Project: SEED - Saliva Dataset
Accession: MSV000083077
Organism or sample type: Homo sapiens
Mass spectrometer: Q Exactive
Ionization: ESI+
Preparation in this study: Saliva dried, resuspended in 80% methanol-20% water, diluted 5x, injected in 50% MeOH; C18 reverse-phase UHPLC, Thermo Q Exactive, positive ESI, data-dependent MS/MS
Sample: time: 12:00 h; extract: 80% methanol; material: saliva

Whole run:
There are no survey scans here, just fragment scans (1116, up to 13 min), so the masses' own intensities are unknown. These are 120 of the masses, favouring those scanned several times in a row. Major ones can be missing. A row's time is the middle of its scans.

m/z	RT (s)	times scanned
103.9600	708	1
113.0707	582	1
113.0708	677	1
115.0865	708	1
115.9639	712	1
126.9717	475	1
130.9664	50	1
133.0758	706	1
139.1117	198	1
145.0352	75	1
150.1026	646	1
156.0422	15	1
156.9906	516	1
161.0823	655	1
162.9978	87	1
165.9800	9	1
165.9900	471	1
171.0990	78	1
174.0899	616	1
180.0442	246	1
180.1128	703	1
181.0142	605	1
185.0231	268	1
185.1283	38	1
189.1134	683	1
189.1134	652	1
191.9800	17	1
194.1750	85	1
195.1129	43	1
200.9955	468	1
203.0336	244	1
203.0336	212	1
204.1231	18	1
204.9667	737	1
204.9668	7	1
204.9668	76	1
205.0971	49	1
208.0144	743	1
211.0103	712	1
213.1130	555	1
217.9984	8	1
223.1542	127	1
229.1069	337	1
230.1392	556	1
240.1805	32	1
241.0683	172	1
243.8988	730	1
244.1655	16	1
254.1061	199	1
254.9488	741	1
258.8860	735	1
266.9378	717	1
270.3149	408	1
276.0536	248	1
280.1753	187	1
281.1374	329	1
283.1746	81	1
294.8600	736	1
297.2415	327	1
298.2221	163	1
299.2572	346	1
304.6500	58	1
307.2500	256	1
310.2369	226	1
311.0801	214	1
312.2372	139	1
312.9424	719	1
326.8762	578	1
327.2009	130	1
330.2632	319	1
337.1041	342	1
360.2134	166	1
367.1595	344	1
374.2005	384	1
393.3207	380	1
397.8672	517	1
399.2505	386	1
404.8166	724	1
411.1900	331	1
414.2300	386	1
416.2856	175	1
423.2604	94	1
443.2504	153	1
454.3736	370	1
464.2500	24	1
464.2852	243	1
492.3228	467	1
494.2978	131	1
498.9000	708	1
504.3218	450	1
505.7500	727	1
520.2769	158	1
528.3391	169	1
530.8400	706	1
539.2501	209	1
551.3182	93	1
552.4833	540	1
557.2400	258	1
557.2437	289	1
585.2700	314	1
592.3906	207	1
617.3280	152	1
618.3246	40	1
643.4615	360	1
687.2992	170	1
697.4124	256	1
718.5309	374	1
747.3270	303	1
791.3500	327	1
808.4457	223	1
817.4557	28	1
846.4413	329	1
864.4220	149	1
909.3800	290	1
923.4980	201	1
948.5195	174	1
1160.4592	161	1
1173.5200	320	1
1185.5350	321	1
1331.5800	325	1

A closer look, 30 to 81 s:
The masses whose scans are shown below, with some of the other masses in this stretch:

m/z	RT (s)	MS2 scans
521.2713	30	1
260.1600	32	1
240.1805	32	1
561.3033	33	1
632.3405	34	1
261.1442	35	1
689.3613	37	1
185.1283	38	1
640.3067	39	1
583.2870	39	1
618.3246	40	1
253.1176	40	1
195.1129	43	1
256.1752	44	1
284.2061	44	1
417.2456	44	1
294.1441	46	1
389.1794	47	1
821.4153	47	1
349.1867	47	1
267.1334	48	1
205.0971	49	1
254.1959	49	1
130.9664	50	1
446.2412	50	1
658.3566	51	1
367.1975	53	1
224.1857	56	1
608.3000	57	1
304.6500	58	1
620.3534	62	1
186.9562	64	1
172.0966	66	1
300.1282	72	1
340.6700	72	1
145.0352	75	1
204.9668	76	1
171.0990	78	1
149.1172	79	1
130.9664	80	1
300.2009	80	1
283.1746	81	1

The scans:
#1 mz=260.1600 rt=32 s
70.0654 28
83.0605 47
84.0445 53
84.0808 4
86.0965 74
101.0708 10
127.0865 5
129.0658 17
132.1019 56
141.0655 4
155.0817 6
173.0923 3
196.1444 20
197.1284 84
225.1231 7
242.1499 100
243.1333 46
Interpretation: Likely formula C11H21N3O4 ([M+H]+, ion C11H22N3O4+). Likely class: Carboxylic acids and derivatives.
Peak formulas, by exact mass:
70.0654 C4H8N+
83.0605 C4H7N2+
84.0445 C4H6NO+
84.0808 C5H10N+
86.0965 C5H12N+
101.0708 C4H9N2O+
127.0865 C6H11N2O+
129.0658 C5H9N2O2+
132.1019 C6H14NO2+
141.0655 C6H9N2O2+
155.0817 C7H11N2O2+
196.1444 C10H18N3O+ (loss of CH2O2 + H2O)
197.1284 C10H17N2O2+ (loss of CH5NO2)
225.1231 C11H17N2O3+ (loss of H2O + NH3)
242.1499 C11H20N3O3+ (loss of H2O)
243.1333 C11H19N2O4+ (loss of NH3)
Ranked candidates for C11H21N3O4 [M+H]+:
Gln-Ile, CCC(C)C(NC(=O)C(N)CCC(N)=O)C(=O)O: 0.10
Gln-Leu, CC(C)CC(NC(=O)C(N)CCC(N)=O)C(=O)O: 0.06
other: 0.84

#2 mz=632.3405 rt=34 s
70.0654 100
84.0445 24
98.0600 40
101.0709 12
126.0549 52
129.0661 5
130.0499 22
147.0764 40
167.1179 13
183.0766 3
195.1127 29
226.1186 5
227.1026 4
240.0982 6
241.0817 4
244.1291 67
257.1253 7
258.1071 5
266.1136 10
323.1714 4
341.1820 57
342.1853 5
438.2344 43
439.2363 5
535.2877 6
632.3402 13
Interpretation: Likely formula C30H45N7O8 ([M+H]+, ion C30H46N7O8+). Likely class: Polypeptides.
Peak formulas, by exact mass:
70.0654 C4H8N+
84.0445 C4H6NO+
98.0600 C5H8NO+
101.0709 C4H9N2O+
126.0549 C6H8NO2+
129.0661 C5H9N2O2+
130.0499 C5H8NO3+
147.0764 C5H11N2O3+
167.1179 C9H15N2O+
195.1127 C10H15N2O2+
226.1186 C10H16N3O3+
227.1026 C10H15N2O4+
241.0817 C10H13N2O5+
257.1253 C10H17N4O4+
341.1820 C15H25N4O5+
438.2344 C20H32N5O6+
535.2877 C25H39N6O7+ (loss of C5H7NO)
632.3402 precursor
Ranked candidates for C30H45N7O8 [M+H]+:
NC(=O)CCC(NC(=O)C1CCCN1C(=O)C1CCCN1C(=O)C1CCCN1C(=O)C1CCCN1C(=O)C1CCCN1)C(=O)O (in silico): 0.19
other: 0.81

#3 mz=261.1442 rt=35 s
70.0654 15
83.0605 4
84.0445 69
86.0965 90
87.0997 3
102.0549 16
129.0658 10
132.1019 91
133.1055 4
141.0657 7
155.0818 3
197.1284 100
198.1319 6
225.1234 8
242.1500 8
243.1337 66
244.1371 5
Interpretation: Likely formula C11H20N2O5 ([M+H]+, ion C11H21N2O5+). Likely class: Carboxylic acids and derivatives.
Peak formulas, by exact mass:
70.0654 C4H8N+
83.0605 C4H7N2+
84.0445 C4H6NO+
86.0965 C5H12N+
102.0549 C4H8NO2+
129.0658 C5H9N2O2+
132.1019 C6H14NO2+
141.0657 C6H9N2O2+
197.1284 C10H17N2O2+ (loss of CH2O2 + H2O)
225.1234 C11H17N2O3+ (loss of 2 H2O)
243.1337 C11H19N2O4+ (loss of H2O)
Ranked candidates for C11H20N2O5 [M+H]+:
glutamylisoleucine, CCC(C)C(NC(=O)C(N)CCC(=O)O)C(=O)O: 0.43
Glu-Leu, CC(C)CC(NC(=O)C(N)CCC(=O)O)C(=O)O: 0.03
gamma-Glu-Ile, CCC(C)C(NC(=O)CCC(N)C(=O)O)C(=O)O: 0.03
other: 0.51

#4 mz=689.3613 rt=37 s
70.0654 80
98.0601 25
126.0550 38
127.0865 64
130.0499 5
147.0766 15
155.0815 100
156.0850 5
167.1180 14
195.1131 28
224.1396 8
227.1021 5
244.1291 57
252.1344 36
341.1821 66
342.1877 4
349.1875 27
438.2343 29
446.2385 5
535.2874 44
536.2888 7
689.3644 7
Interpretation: Likely formula C32H48N8O9 ([M+H]+, ion C32H49N8O9+). Likely class: Polypeptides.
Peak formulas, by exact mass:
70.0654 C4H8N+
98.0601 C5H8NO+
126.0550 C6H8NO2+
127.0865 C6H11N2O+
130.0499 C5H8NO3+
147.0766 C5H11N2O3+
155.0815 C7H11N2O2+
167.1180 C9H15N2O+
195.1131 C10H15N2O2+
224.1396 C11H18N3O2+
227.1021 C10H15N2O4+
252.1344 C12H18N3O3+
438.2343 C20H32N5O6+
689.3644 precursor
Ranked candidates for C32H48N8O9 [M+H]+:
NCC(=O)N1CCCC1C(=O)N1CCCC1C(=O)N1CCCC1C(=O)N1CCCC1C(=O)N1CCCC1C(=O)NC(CCC(N)=O)C(=O)O (in silico): 0.22
other: 0.78

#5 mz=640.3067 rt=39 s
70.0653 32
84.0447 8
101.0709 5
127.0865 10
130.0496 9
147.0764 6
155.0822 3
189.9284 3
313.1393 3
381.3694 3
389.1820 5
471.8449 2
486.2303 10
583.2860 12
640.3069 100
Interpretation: Likely formula C29H43N7O8 ([M+Na]+, ion C29H43N7NaO8+). Likely class: Polypeptides. This ion alone may not settle the call.
Peak formulas, by exact mass:
70.0653 C4H8N+
84.0447 C4H6NO+
101.0709 C4H9N2O+
127.0865 C6H11N2O+
130.0496 C5H8NO3+
147.0764 C5H11N2O3+
640.3069 precursor

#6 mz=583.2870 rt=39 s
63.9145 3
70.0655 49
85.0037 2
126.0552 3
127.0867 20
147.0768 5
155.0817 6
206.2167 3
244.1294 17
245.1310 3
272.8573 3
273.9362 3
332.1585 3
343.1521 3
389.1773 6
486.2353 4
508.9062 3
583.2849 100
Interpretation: Low-mass fragments fit 126.0552 C6H8NO2+, 70.0655 C4H8N+.

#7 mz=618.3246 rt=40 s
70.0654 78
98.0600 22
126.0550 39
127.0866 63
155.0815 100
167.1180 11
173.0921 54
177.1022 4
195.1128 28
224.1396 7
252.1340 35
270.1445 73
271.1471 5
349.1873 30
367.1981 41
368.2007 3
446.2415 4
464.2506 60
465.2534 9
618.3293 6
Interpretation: Elutes with scan 5, and together they fit one molecule, C29H43N7O8, as [M+Na]+ there and [M+H]+ here. That would make the ion C29H44N7O8+.
Peak formulas, by exact mass:
70.0654 C4H8N+
98.0600 C5H8NO+
126.0550 C6H8NO2+
127.0866 C6H11N2O+
155.0815 C7H11N2O2+
167.1180 C9H15N2O+
173.0921 C7H13N2O3+
195.1128 C10H15N2O2+
224.1396 C11H18N3O2+
252.1340 C12H18N3O3+
270.1445 C12H20N3O4+
367.1981 C17H27N4O5+
464.2506 C22H34N5O6+
618.3293 precursor
Ranked candidates for C29H43N7O8 [M+H]+:
NCC(=O)N1CCCC1C(=O)N1CCCC1C(=O)N1CCCC1C(=O)N1CCCC1C(=O)N1CCCC1C(=O)NCC(=O)O (in silico): 0.17
other: 0.83

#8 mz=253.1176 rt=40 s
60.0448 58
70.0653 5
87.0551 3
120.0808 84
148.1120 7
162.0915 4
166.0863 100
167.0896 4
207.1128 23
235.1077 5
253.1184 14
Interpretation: Ser-phe, C12H16N2O4, [M+H]+, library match (level 2). SMILES NC(CO)C(=O)NC(Cc1ccccc1)C(=O)O. Belongs to Organic acids and derivatives > Carboxylic acids and derivatives.
Peak formulas, by exact mass:
60.0448 C2H6NO+
70.0653 C4H8N+
87.0551 C3H7N2O+
120.0808 C8H10N+ phenylalanine immonium
162.0915 C10H12NO+ (loss of C2H5NO3)
166.0863 C9H12NO2+ (*NC(Cc1ccccc1)C(=O)O)
207.1128 C11H15N2O2+ (loss of CH2O2)
235.1077 C12H15N2O3+ (loss of H2O)
253.1184 precursor

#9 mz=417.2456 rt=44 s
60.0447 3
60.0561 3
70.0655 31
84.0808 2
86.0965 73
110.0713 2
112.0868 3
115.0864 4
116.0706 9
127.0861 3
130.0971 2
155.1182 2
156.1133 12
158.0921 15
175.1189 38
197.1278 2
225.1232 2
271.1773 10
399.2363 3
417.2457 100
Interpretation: Likely formula C17H32N6O6 ([M+H]+, ion C17H33N6O6+). Likely class: Polypeptides.
Peak formulas, by exact mass:
60.0447 C2H6NO+
70.0655 C4H8N+
86.0965 C5H12N+
115.0864 C5H11N2O+
116.0706 C5H10NO2+
127.0861 C6H11N2O+
156.1133 C7H14N3O+
158.0921 C6H12N3O2+
175.1189 C6H15N4O2+
271.1773 C12H23N4O3+
417.2457 precursor

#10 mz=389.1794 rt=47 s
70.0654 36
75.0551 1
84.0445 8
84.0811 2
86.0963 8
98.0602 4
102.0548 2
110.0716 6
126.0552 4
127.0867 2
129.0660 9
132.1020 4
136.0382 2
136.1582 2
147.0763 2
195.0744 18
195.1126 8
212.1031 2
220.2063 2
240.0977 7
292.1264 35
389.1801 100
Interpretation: Tentatively NCC(=O)N1CCCC1C(=O)N1CCCC1C(=O)N1CCCC1C(=O)O or a related isomer (C17H26N4O5, [M+Na]+). Likely class: Polypeptides.
Peak formulas, by exact mass:
70.0654 C4H8N+
75.0551 C2H7N2O+
84.0445 C4H6NO+
84.0811 C5H10N+
86.0963 C5H12N+
98.0602 C5H8NO+
102.0548 C4H8NO2+
110.0716 C5H8N3+
126.0552 C6H8NO2+
127.0867 C6H11N2O+
129.0660 C5H9N2O2+
132.1020 C6H14NO2+
147.0763 C5H11N2O3+
195.0744 C7H12N2NaO3+
195.1126 C10H15N2O2+
212.1031 C9H14N3O3+
220.2063 C15H26N+
240.0977 C10H14N3O4+
292.1264 C12H19N3NaO4+ (loss of C5H7NO)
389.1801 precursor

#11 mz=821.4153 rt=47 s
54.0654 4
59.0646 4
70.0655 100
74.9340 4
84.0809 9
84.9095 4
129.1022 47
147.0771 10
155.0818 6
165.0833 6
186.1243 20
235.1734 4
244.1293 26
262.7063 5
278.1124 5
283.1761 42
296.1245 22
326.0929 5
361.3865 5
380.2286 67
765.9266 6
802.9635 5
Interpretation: Low-mass fragments fit 84.0809 C5H10N+, 70.0655 C4H8N+.

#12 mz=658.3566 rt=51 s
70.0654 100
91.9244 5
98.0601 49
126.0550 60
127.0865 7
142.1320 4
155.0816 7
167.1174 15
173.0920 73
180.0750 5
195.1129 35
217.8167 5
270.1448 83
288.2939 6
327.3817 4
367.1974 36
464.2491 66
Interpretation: Likely formula C32H47N7O8 ([M+H]+, ion C32H48N7O8+). Likely class: Polypeptides.
Peak formulas, by exact mass:
70.0654 C4H8N+
98.0601 C5H8NO+
126.0550 C6H8NO2+
127.0865 C6H11N2O+
155.0816 C7H11N2O2+
167.1174 C9H15N2O+
173.0920 C7H13N2O3+
195.1129 C10H15N2O2+
367.1974 C17H27N4O5+
Ranked candidates for C32H47N7O8 [M+H]+:
O=C(O)CNC(=O)C1CCCN1C(=O)C1CCCN1C(=O)C1CCCN1C(=O)C1CCCN1C(=O)C1CCCN1C(=O)C1CCCN1 (in silico): 0.18
O=C(O)C1CCCN1C(=O)CNC(=O)C1CCCN1C(=O)C1CCCN1C(=O)C1CCCN1C(=O)C1CCCN1C(=O)C1CCCN1 (in silico): 0.03
other: 0.79

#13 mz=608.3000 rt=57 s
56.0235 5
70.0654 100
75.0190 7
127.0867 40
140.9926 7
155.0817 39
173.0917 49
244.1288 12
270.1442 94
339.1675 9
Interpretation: Likely formula C27H41N7O9 ([M+H]+, ion C27H42N7O9+). Likely class: Polypeptides.
Peak formulas, by exact mass:
70.0654 C4H8N+
127.0867 C6H11N2O+
140.9926 C4HN2O4+
155.0817 C7H11N2O2+
173.0917 C7H13N2O3+
244.1288 C10H18N3O4+
270.1442 C12H20N3O4+

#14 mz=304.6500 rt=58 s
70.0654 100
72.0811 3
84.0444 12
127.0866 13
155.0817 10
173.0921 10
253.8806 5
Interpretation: Low-mass fragments fit 84.0444 C4H6NO+, 70.0654 C4H8N+.

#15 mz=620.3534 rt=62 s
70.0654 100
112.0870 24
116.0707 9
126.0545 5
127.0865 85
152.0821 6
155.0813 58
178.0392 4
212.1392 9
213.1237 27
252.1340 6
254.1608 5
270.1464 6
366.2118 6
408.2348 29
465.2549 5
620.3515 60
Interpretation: Likely formula C28H45N9O7 ([M+H]+, ion C28H46N9O7+). Likely class: Polypeptides.
Peak formulas, by exact mass:
70.0654 C4H8N+
112.0870 C5H10N3+
116.0707 C5H10NO2+
126.0545 C6H8NO2+
127.0865 C6H11N2O+
152.0821 C7H10N3O+
155.0813 C7H11N2O2+
212.1392 C10H18N3O2+
213.1237 C10H17N2O3+
252.1340 C12H18N3O3+
408.2348 C18H30N7O4+
465.2549 C20H33N8O5+
620.3515 precursor
Ranked candidates for C28H45N9O7 [M+H]+:
NCC(=O)N1CCCC1C(=O)NC(CCCN=C(N)N)C(=O)N1CCCC1C(=O)N1CCCC1C(=O)N1CCCC1C(=O)O: 0.36
other: 0.64

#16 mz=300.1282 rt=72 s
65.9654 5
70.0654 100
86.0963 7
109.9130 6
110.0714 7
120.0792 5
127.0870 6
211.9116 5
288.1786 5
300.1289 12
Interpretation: Low-mass fragments fit 86.0963 C5H12N+, 70.0654 C4H8N+.

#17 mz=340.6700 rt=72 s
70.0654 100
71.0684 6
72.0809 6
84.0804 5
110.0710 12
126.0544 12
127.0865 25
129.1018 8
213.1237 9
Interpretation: Low-mass fragments fit 110.0710 C5H8N3+, 84.0804 C5H10N+, 72.0809 C4H10N+, 70.0654 C4H8N+.

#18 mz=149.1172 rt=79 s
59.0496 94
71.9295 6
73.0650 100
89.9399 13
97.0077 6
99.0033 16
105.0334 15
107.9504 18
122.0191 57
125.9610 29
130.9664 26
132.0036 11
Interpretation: Likely formula C7H16O3 ([M+H]+, ion C7H17O3+). Likely class: Organooxygen compounds.
Peak formulas, by exact mass:
59.0496 C3H7O+ (loss of C4H10O2)
73.0650 C4H9O+ (loss of C3H8O2)

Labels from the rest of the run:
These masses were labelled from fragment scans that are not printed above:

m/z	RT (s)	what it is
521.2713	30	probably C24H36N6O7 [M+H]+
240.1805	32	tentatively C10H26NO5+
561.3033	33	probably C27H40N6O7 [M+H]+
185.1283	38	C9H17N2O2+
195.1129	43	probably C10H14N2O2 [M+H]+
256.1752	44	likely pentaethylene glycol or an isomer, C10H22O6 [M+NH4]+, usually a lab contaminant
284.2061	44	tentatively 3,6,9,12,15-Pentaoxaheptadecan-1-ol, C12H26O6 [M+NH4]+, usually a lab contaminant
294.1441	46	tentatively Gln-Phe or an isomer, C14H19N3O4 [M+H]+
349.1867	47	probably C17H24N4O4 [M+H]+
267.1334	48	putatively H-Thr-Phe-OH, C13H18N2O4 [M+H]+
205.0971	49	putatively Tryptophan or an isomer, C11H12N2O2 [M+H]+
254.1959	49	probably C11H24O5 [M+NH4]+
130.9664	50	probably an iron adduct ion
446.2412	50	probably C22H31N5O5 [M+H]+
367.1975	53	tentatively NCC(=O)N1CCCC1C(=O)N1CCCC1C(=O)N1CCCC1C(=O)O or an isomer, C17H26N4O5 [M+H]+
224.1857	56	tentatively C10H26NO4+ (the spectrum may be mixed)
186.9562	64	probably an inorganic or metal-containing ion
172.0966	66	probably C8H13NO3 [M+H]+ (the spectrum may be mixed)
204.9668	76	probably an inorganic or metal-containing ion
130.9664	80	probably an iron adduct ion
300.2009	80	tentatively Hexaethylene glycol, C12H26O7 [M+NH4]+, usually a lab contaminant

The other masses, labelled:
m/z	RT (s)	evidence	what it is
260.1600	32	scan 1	probably C11H21N3O4 [M+H]+
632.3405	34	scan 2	probably C30H45N7O8 [M+H]+
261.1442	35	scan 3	probably C11H20N2O5 [M+H]+
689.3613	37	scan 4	probably C32H48N8O9 [M+H]+
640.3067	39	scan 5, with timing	probably [M+Na]+ of the molecule that gives 618.3246 (C29H43N7O8)
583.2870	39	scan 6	unlabelled
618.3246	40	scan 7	probably C29H43N7O8 [M+H]+
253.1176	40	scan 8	putatively Ser-phe, C12H16N2O4 [M+H]+
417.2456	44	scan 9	probably C17H32N6O6 [M+H]+
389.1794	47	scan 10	tentatively NCC(=O)N1CCCC1C(=O)N1CCCC1C(=O)N1CCCC1C(=O)O or an isomer, C17H26N4O5 [M+Na]+
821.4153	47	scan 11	unlabelled
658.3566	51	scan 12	probably C32H47N7O8 [M+H]+
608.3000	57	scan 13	probably C27H41N7O9 [M+H]+
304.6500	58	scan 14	unlabelled
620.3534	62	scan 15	probably C28H45N9O7 [M+H]+
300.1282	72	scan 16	unlabelled
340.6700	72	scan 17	unlabelled
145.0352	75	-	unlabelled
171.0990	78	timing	probably [M+Na]+ of the molecule that gives 149.1172 (C7H16O3)
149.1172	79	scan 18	probably C7H16O3 [M+H]+
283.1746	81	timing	probably [M+H]+ of the molecule that gives 300.2009 (tentatively Hexaethylene glycol), usually a lab contaminant

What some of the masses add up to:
- At 40 s, 2 masses probably come from one molecule, C29H43N7O8: 618.3246 [M+H]+ and 640.3067 [M+Na]+.
- At 79 s, 2 masses probably come from one molecule, C7H16O3: 149.1172 [M+H]+ and 171.0990 [M+Na]+.
- At 80 s, 2 masses probably come from one molecule, tentatively Hexaethylene glycol (C12H26O7), usually a lab contaminant: 300.2009 [M+NH4]+ and 283.1746 [M+H]+.